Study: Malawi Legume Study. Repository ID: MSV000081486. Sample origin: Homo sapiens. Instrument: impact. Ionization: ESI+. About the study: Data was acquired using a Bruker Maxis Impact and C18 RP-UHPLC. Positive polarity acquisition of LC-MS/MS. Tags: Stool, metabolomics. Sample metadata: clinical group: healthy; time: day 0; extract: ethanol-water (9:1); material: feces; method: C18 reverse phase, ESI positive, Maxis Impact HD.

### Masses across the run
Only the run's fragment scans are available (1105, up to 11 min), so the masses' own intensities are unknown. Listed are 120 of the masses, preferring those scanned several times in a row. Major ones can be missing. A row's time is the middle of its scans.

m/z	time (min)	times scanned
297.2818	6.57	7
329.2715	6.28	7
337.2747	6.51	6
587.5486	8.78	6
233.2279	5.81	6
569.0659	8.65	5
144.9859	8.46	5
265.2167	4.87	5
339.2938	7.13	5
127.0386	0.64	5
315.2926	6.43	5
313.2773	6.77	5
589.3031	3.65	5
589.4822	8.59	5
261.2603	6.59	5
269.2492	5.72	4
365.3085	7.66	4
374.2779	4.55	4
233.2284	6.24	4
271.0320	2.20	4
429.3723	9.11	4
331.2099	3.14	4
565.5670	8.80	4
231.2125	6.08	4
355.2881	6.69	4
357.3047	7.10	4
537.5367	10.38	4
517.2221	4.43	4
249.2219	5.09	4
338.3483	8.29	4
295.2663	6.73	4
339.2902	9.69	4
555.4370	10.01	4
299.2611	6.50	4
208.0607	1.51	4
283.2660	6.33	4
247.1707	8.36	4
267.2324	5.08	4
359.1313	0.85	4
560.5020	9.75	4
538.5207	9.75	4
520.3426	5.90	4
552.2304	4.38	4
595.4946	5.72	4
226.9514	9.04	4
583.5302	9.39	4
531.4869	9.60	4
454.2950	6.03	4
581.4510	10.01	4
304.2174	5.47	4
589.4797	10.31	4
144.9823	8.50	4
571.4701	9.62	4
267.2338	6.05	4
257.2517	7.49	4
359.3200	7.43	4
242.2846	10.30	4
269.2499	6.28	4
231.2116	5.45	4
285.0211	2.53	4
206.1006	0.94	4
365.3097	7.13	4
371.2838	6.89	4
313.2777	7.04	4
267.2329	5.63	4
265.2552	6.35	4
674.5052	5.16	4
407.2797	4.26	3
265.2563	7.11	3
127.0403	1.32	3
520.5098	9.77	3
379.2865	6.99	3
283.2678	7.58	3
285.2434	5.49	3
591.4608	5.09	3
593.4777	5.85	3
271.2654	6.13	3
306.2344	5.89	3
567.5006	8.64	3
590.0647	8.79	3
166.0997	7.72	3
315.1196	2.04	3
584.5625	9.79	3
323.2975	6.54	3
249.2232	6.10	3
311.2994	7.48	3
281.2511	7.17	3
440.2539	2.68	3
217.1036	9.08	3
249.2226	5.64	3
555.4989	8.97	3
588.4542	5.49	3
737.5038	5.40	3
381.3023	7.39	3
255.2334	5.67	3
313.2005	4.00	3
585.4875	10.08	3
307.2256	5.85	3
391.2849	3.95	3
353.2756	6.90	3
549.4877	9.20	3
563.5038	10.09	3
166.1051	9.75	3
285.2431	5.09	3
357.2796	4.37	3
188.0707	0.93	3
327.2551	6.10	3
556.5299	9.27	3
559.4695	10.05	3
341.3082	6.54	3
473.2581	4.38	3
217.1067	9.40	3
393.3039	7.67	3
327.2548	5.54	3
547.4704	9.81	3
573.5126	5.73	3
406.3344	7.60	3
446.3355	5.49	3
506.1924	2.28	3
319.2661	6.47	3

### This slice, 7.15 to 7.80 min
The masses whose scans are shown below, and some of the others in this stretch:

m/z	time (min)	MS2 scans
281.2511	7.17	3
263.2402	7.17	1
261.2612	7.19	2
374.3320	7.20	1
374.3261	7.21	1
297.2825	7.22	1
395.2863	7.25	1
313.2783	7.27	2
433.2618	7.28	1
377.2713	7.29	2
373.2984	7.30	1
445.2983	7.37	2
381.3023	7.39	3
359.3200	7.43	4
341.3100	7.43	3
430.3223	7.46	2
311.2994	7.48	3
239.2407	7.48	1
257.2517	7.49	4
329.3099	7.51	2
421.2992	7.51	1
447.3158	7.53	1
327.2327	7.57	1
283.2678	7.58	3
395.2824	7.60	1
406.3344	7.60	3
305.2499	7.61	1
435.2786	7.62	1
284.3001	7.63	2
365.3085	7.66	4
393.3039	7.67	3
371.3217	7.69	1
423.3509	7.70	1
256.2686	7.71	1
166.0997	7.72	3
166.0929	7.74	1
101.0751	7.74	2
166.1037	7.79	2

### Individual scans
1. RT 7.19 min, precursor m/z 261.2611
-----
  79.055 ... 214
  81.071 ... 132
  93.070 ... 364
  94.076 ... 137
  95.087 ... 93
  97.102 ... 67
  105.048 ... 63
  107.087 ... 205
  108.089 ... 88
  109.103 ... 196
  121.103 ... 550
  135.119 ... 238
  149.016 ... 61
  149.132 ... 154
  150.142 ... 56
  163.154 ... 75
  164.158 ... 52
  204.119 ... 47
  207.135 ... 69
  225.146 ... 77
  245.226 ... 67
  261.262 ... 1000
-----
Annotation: Tentative composition C19H33+. A better scan would help confirm this.
Assigned peaks:
m/z 261.262 C19H33+ (precursor)
m/z 245.226 C18H29+ loss of CH4
m/z 149.132 C11H17+
m/z 135.119 C10H15+
m/z 121.103 C9H13+
m/z 109.103 C8H13+
m/z 107.087 C8H11+
m/z 97.102 C7H13+
m/z 95.087 C7H11+
m/z 93.070 C7H9+
m/z 81.071 C6H9+
m/z 79.055 C6H7+

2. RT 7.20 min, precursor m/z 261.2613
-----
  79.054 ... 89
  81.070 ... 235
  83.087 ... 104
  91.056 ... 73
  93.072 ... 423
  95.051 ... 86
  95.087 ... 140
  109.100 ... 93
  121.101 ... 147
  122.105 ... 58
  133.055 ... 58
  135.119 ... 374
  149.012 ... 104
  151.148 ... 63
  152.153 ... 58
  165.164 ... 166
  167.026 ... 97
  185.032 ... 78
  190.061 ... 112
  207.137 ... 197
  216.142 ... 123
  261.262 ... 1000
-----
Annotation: Tentative composition C19H33+. A better scan would help confirm this.

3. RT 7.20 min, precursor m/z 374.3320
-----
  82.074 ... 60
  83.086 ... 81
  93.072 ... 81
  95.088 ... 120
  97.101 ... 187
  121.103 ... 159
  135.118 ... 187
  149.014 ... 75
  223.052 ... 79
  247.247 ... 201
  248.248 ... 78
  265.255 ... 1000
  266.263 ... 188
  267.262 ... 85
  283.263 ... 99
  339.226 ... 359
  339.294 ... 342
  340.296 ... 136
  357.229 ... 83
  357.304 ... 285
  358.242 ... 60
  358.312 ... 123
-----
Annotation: Probably MG 18:1, C21H40O4, as [M+NH4]+.
Assigned peaks:
m/z 357.304 C21H41O4+ loss of NH3
m/z 339.294 C21H39O3+ loss of H2O + NH3
m/z 283.263 C18H35O2+ loss of C3H9NO2
m/z 265.255 C18H33O+
m/z 135.118 C10H15+
m/z 121.103 C9H13+
m/z 97.101 C7H13+
m/z 95.088 C7H11+
m/z 93.072 C7H9+
m/z 83.086 C6H11+

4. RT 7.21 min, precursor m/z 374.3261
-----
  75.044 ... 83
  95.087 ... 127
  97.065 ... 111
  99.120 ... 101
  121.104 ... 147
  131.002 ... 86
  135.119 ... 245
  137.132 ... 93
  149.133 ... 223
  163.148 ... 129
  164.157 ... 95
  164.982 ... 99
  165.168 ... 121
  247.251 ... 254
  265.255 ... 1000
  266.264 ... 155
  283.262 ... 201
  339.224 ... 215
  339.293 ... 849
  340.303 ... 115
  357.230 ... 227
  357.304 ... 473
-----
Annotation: Tentative composition C21H44NO4+.
Assigned peaks:
m/z 357.304 C21H41O4+ loss of NH3
m/z 339.293 C21H39O3+ loss of H2O + NH3
m/z 265.255 C18H33O+
m/z 163.148 C12H19+
m/z 149.133 C11H17+
m/z 137.132 C10H17+
m/z 135.119 C10H15+
m/z 97.065 C6H9O+
m/z 95.087 C7H11+
m/z 75.044 C3H7O2+

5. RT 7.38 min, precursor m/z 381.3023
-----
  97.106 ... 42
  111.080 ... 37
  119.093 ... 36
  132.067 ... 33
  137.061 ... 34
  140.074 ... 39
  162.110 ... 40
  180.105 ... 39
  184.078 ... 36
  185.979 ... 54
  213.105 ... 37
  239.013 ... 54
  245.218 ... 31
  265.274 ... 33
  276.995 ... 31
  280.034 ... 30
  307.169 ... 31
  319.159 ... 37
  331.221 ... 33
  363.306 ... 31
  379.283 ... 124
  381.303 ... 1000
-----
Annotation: Composition C21H42NaO4+; not identified further. Another ion of the same compound would help confirm this.

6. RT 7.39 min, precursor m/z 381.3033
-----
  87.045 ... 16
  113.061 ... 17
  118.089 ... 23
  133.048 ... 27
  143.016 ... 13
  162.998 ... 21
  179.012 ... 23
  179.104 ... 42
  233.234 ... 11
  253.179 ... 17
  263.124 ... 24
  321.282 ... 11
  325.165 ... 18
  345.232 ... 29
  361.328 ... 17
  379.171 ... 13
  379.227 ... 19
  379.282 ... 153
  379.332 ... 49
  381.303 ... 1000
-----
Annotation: Tentative composition C21H42NaO4+. Another ion of the same compound would help confirm this.

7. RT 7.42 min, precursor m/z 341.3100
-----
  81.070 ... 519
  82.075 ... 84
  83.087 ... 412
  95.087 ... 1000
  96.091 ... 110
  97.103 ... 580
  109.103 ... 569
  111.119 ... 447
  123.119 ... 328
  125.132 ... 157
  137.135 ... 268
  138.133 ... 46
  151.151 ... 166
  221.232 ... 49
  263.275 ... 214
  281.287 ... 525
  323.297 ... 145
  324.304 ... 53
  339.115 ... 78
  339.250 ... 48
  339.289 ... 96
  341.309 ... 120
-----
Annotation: Ion C21H41O3+, likely [M+H]+ of C21H40O3; structure open.
Assigned peaks:
m/z 341.309 C21H41O3+ (precursor)
m/z 323.297 C21H39O2+ loss of H2O
m/z 281.287 C19H37O+ loss of C2H4O2
m/z 263.275 C19H35+ loss of C2H6O3
m/z 151.151 C11H19+
m/z 137.135 C10H17+
m/z 125.132 C9H17+
m/z 123.119 C9H15+
m/z 111.119 C8H15+
m/z 109.103 C8H13+
m/z 97.103 C7H13+
m/z 95.087 C7H11+
m/z 83.087 C6H11+
m/z 81.070 C6H9+

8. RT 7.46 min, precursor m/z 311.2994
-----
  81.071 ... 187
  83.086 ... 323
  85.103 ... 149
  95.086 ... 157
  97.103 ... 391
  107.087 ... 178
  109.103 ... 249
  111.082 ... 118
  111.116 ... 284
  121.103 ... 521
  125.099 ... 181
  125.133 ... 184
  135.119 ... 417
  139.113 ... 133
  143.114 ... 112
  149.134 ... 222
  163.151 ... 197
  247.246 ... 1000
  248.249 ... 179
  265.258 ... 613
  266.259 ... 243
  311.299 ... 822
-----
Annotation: Ion C20H39O2+, likely [M+H]+ of C20H38O2; structure open. A better scan would help confirm this.
Assigned peaks:
m/z 311.299 C20H39O2+ (precursor)
m/z 247.246 C18H31+
m/z 149.134 C11H17+
m/z 139.113 C9H15O+
m/z 135.119 C10H15+
m/z 125.133 C9H17+
m/z 125.099 C8H13O+
m/z 121.103 C9H13+
m/z 111.116 C8H15+
m/z 111.082 C7H11O+
m/z 109.103 C8H13+
m/z 107.087 C8H11+
m/z 97.103 C7H13+
m/z 95.086 C7H11+
m/z 85.103 C6H13+
m/z 83.086 C6H11+
m/z 81.071 C6H9+

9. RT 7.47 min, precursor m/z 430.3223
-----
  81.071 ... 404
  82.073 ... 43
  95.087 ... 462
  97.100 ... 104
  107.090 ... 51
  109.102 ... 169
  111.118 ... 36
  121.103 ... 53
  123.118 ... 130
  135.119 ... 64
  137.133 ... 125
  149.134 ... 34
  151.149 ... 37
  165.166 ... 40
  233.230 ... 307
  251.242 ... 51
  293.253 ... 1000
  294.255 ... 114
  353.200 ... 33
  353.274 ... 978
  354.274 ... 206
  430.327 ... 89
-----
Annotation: Tentative composition C23H44NO6+.
Structure candidates for C23H40O6 [M+NH4]+, most likely first:
2,4-diacetyloxyheptadec-16-enyl acetate, C=CCCCCCCCCCCCC(CC(COC(C)=O)OC(C)=O)OC(C)=O, p=0.47
other, p=0.53
Assigned peaks:
m/z 353.274 C21H37O4+ loss of C2H7NO2
m/z 293.253 C19H33O2+
m/z 233.230 C17H29+
m/z 165.166 C12H21+
m/z 137.133 C10H17+
m/z 135.119 C10H15+
m/z 123.118 C9H15+
m/z 121.103 C9H13+
m/z 109.102 C8H13+
m/z 97.100 C7H13+
m/z 95.087 C7H11+
m/z 81.071 C6H9+

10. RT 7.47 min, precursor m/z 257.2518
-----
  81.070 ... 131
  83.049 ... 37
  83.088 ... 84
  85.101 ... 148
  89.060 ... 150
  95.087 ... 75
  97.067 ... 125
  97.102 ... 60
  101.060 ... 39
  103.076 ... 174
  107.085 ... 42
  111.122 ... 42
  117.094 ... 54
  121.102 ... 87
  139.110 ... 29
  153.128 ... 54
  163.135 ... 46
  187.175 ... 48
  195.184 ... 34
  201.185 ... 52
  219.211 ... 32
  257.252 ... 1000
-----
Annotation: Tentative composition C16H33O2+. A better scan would help confirm this.
Structure candidates for C16H32O2 [M+H]+, most likely first:
Methyl pentadecanoate, CCCCCCCCCCCCCCC(=O)OC, p=0.24
other, p=0.76
Assigned peaks:
m/z 257.252 C16H33O2+ (precursor)
m/z 201.185 C12H25O2+ loss of C4H8
m/z 121.102 C9H13+
m/z 107.085 C8H11+
m/z 103.076 C5H11O2+
m/z 101.060 C5H9O2+
m/z 97.102 C7H13+
m/z 97.067 C6H9O+
m/z 95.087 C7H11+
m/z 85.101 C6H13+
m/z 83.088 C6H11+
m/z 83.049 C5H7O+
m/z 81.070 C6H9+

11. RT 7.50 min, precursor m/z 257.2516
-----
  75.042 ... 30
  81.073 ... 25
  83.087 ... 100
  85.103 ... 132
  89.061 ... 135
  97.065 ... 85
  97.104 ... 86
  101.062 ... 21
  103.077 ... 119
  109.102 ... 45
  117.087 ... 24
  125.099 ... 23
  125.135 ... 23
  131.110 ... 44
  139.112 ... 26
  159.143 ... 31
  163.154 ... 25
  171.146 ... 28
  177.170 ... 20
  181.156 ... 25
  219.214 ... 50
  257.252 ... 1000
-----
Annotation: Tentative composition C16H33O2+. A better scan would help confirm this.
Structure candidates for C16H32O2 [M+H]+, most likely first:
Methyl pentadecanoate, CCCCCCCCCCCCCCC(=O)OC, p=0.16
Palmitic acid, CCCCCCCCCCCCCCCC(=O)O, p=0.07
Ethyl myristate, CCCCCCCCCCCCCC(=O)OCC, p=0.03
other, p=0.74
Assigned peaks:
m/z 257.252 C16H33O2+ (precursor)
m/z 139.112 C9H15O+
m/z 109.102 C8H13+
m/z 103.077 C5H11O2+
m/z 101.062 C5H9O2+
m/z 97.104 C7H13+
m/z 97.065 C6H9O+
m/z 85.103 C6H13+
m/z 83.087 C6H11+

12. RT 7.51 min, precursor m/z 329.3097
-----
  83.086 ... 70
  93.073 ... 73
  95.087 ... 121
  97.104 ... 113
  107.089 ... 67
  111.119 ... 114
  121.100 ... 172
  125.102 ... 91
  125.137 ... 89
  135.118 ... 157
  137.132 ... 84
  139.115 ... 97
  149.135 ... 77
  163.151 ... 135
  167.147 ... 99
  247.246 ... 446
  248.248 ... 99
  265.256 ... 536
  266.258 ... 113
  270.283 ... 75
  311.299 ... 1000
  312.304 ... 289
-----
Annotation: Ion C20H41O3+, likely [M+H]+ of C20H40O3; structure open. Likely class: Fatty Acyls.
Structure candidates for C20H40O3 [M+H]+, most likely first:
ethyl 12-hydroxyoctadecanoate, CCCCCCC(O)CCCCCCCCCCC(=O)OCC, p=0.09
ethyl 10-hydroxyoctadecanoate, CCCCCCCCC(O)CCCCCCCCC(=O)OCC, p=0.07
ethyl 9-hydroxyoctadecanoate, CCCCCCCCCC(O)CCCCCCCC(=O)OCC, p=0.06
other, p=0.78
Assigned peaks:
m/z 311.299 C20H39O2+ loss of H2O
m/z 265.256 C18H33O+
m/z 247.246 C18H31+
m/z 149.135 C11H17+
m/z 137.132 C10H17+
m/z 135.118 C10H15+
m/z 111.119 C8H15+
m/z 95.087 C7H11+
m/z 83.086 C6H11+

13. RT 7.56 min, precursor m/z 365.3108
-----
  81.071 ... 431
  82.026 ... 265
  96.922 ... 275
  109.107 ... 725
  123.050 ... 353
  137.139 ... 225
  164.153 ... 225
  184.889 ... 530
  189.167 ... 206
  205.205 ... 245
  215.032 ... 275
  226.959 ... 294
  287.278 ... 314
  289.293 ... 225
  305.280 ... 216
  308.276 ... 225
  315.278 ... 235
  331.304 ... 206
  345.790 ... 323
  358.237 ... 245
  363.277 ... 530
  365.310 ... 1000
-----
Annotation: Tentative composition C23H41O3+. A better scan would help confirm this.

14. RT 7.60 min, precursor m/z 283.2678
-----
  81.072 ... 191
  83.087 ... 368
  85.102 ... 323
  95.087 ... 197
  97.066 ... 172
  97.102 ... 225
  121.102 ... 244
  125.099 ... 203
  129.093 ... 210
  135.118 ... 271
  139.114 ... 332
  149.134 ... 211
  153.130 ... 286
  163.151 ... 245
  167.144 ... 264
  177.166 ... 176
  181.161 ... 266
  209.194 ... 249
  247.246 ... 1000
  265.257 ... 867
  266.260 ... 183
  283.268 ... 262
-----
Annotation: Composition C18H35O2+; not identified further. A better scan would help confirm this.
Assigned peaks:
m/z 283.268 C18H35O2+ (precursor)
m/z 265.257 C18H33O+ loss of H2O
m/z 247.246 C18H31+ loss of 2 H2O
m/z 181.161 C12H21O+
m/z 167.144 C11H19O+
m/z 153.130 C10H17O+
m/z 149.134 C11H17+
m/z 139.114 C9H15O+
m/z 135.118 C10H15+
m/z 129.093 C7H13O2+
m/z 121.102 C9H13+
m/z 97.102 C7H13+
m/z 97.066 C6H9O+
m/z 95.087 C7H11+
m/z 85.102 C6H13+
m/z 83.087 C6H11+
m/z 81.072 C6H9+

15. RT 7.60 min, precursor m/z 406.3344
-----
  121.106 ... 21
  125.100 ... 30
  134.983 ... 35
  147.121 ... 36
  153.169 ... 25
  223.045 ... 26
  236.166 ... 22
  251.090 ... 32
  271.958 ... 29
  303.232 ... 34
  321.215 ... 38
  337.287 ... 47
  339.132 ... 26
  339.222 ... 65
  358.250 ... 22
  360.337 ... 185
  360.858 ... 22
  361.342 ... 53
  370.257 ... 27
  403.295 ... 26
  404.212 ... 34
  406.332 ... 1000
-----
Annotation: Tentative composition C25H44NO3+. A better scan would help confirm this.

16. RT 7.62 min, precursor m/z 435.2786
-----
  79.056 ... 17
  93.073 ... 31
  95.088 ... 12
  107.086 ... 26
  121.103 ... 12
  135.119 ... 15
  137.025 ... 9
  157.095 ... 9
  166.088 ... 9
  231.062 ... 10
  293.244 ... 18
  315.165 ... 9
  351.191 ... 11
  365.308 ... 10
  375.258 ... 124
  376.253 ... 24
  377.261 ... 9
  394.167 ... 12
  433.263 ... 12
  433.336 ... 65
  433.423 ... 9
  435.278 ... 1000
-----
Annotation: Tentative composition C23H40NaO6+. A better scan would help confirm this.
Assigned peaks:
m/z 435.278 C23H40NaO6+ (precursor)
m/z 375.258 C23H35O4+
m/z 293.244 C17H34NaO2+
m/z 137.025 C7H5O3+
m/z 135.119 C10H15+
m/z 121.103 C9H13+
m/z 107.086 C8H11+
m/z 95.088 C7H11+
m/z 79.056 C6H7+

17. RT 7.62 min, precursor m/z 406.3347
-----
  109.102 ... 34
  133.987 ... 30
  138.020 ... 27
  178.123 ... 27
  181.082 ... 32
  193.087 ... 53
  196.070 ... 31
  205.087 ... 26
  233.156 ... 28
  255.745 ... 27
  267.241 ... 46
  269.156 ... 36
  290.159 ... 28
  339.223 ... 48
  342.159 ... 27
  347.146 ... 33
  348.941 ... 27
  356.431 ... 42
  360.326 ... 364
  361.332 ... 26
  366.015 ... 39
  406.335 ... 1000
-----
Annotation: Tentative composition C25H44NO3+.
Assigned peaks:
m/z 406.335 C25H44NO3+ (precursor)
m/z 360.326 C24H42NO+ loss of CH2O2
m/z 233.156 C15H21O2+
m/z 205.087 C12H13O3+
m/z 193.087 C11H13O3+
m/z 178.123 C11H16NO+
m/z 138.020 C6H4NO3+
m/z 109.102 C8H13+

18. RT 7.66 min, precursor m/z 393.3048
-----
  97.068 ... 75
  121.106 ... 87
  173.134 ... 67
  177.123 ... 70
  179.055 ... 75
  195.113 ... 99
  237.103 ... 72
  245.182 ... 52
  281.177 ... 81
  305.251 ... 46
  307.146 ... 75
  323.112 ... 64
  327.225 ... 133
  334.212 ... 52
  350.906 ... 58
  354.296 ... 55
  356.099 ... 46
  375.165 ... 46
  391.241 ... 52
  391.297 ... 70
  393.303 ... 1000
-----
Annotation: Tentative composition C24H41O4+. A better scan would help confirm this.

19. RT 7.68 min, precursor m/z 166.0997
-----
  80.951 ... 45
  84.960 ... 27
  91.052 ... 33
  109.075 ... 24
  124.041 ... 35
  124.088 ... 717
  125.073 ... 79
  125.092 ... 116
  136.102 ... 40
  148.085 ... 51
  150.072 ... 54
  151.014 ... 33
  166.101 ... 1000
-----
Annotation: Tentative composition C8H12N3O+. A better scan would help confirm this.
Assigned peaks:
m/z 125.073 C6H9N2O+ loss of C2H3N
m/z 124.088 C6H10N3+ loss of C2H2O

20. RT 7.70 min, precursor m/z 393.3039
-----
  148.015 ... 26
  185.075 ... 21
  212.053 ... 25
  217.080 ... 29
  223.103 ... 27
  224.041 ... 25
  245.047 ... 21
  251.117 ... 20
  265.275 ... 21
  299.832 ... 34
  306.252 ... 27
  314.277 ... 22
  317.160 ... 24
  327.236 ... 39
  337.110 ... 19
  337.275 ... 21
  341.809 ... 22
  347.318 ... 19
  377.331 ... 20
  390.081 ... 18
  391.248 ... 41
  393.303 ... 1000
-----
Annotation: Tentative composition C24H41O4+. A better scan would help confirm this.

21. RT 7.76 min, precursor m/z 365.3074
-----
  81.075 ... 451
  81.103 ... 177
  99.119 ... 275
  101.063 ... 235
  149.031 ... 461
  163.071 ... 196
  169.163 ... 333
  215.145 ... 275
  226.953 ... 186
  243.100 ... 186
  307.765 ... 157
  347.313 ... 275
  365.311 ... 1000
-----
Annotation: Tentative composition C23H41O3+. A better scan would help confirm this.

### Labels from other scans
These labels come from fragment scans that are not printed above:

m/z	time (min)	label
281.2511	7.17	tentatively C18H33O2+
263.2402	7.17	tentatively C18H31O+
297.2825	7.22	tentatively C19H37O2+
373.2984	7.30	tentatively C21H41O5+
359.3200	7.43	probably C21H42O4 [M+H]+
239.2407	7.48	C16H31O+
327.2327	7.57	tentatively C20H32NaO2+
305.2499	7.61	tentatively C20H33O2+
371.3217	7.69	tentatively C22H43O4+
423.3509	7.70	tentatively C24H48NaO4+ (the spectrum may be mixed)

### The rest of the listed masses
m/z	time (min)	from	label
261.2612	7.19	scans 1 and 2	tentatively C19H33+
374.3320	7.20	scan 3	likely MG 18:1, C21H40O4 [M+NH4]+
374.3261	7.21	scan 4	tentatively C21H44NO4+
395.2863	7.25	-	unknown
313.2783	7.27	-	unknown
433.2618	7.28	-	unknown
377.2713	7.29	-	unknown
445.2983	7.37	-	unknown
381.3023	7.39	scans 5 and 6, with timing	probably [M+Na]+ of the molecule that gives 359.3200 (C21H42O4)
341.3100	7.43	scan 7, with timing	probably [M+H-H2O]+ of the molecule that gives 359.3200 (C21H42O4)
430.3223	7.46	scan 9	tentatively C23H44NO6+
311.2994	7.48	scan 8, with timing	probably [M+H-H2O]+ of the molecule that gives 329.3099 (C20H40O3)
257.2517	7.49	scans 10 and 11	tentatively C16H33O2+
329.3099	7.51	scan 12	probably C20H40O3 [M+H]+
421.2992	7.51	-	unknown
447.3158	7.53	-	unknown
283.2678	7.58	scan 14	probably C18H35O2+
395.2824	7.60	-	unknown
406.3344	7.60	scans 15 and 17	tentatively C25H44NO3+
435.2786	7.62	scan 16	tentatively C23H40NaO6+
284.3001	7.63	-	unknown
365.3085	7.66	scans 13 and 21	tentatively C23H41O3+
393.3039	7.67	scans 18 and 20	tentatively C24H41O4+
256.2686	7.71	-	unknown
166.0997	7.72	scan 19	tentatively C8H12N3O+
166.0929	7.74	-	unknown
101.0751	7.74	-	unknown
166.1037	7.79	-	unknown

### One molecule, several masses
- At 7.43 min, 3 masses probably come from one molecule, C21H42O4: 359.3200 [M+H]+, 381.3023 [M+Na]+ and 341.3100 [M+H-H2O]+.
- At 7.51 min, 2 masses probably come from one molecule, C20H40O3: 329.3099 [M+H]+ and 311.2994 [M+H-H2O]+.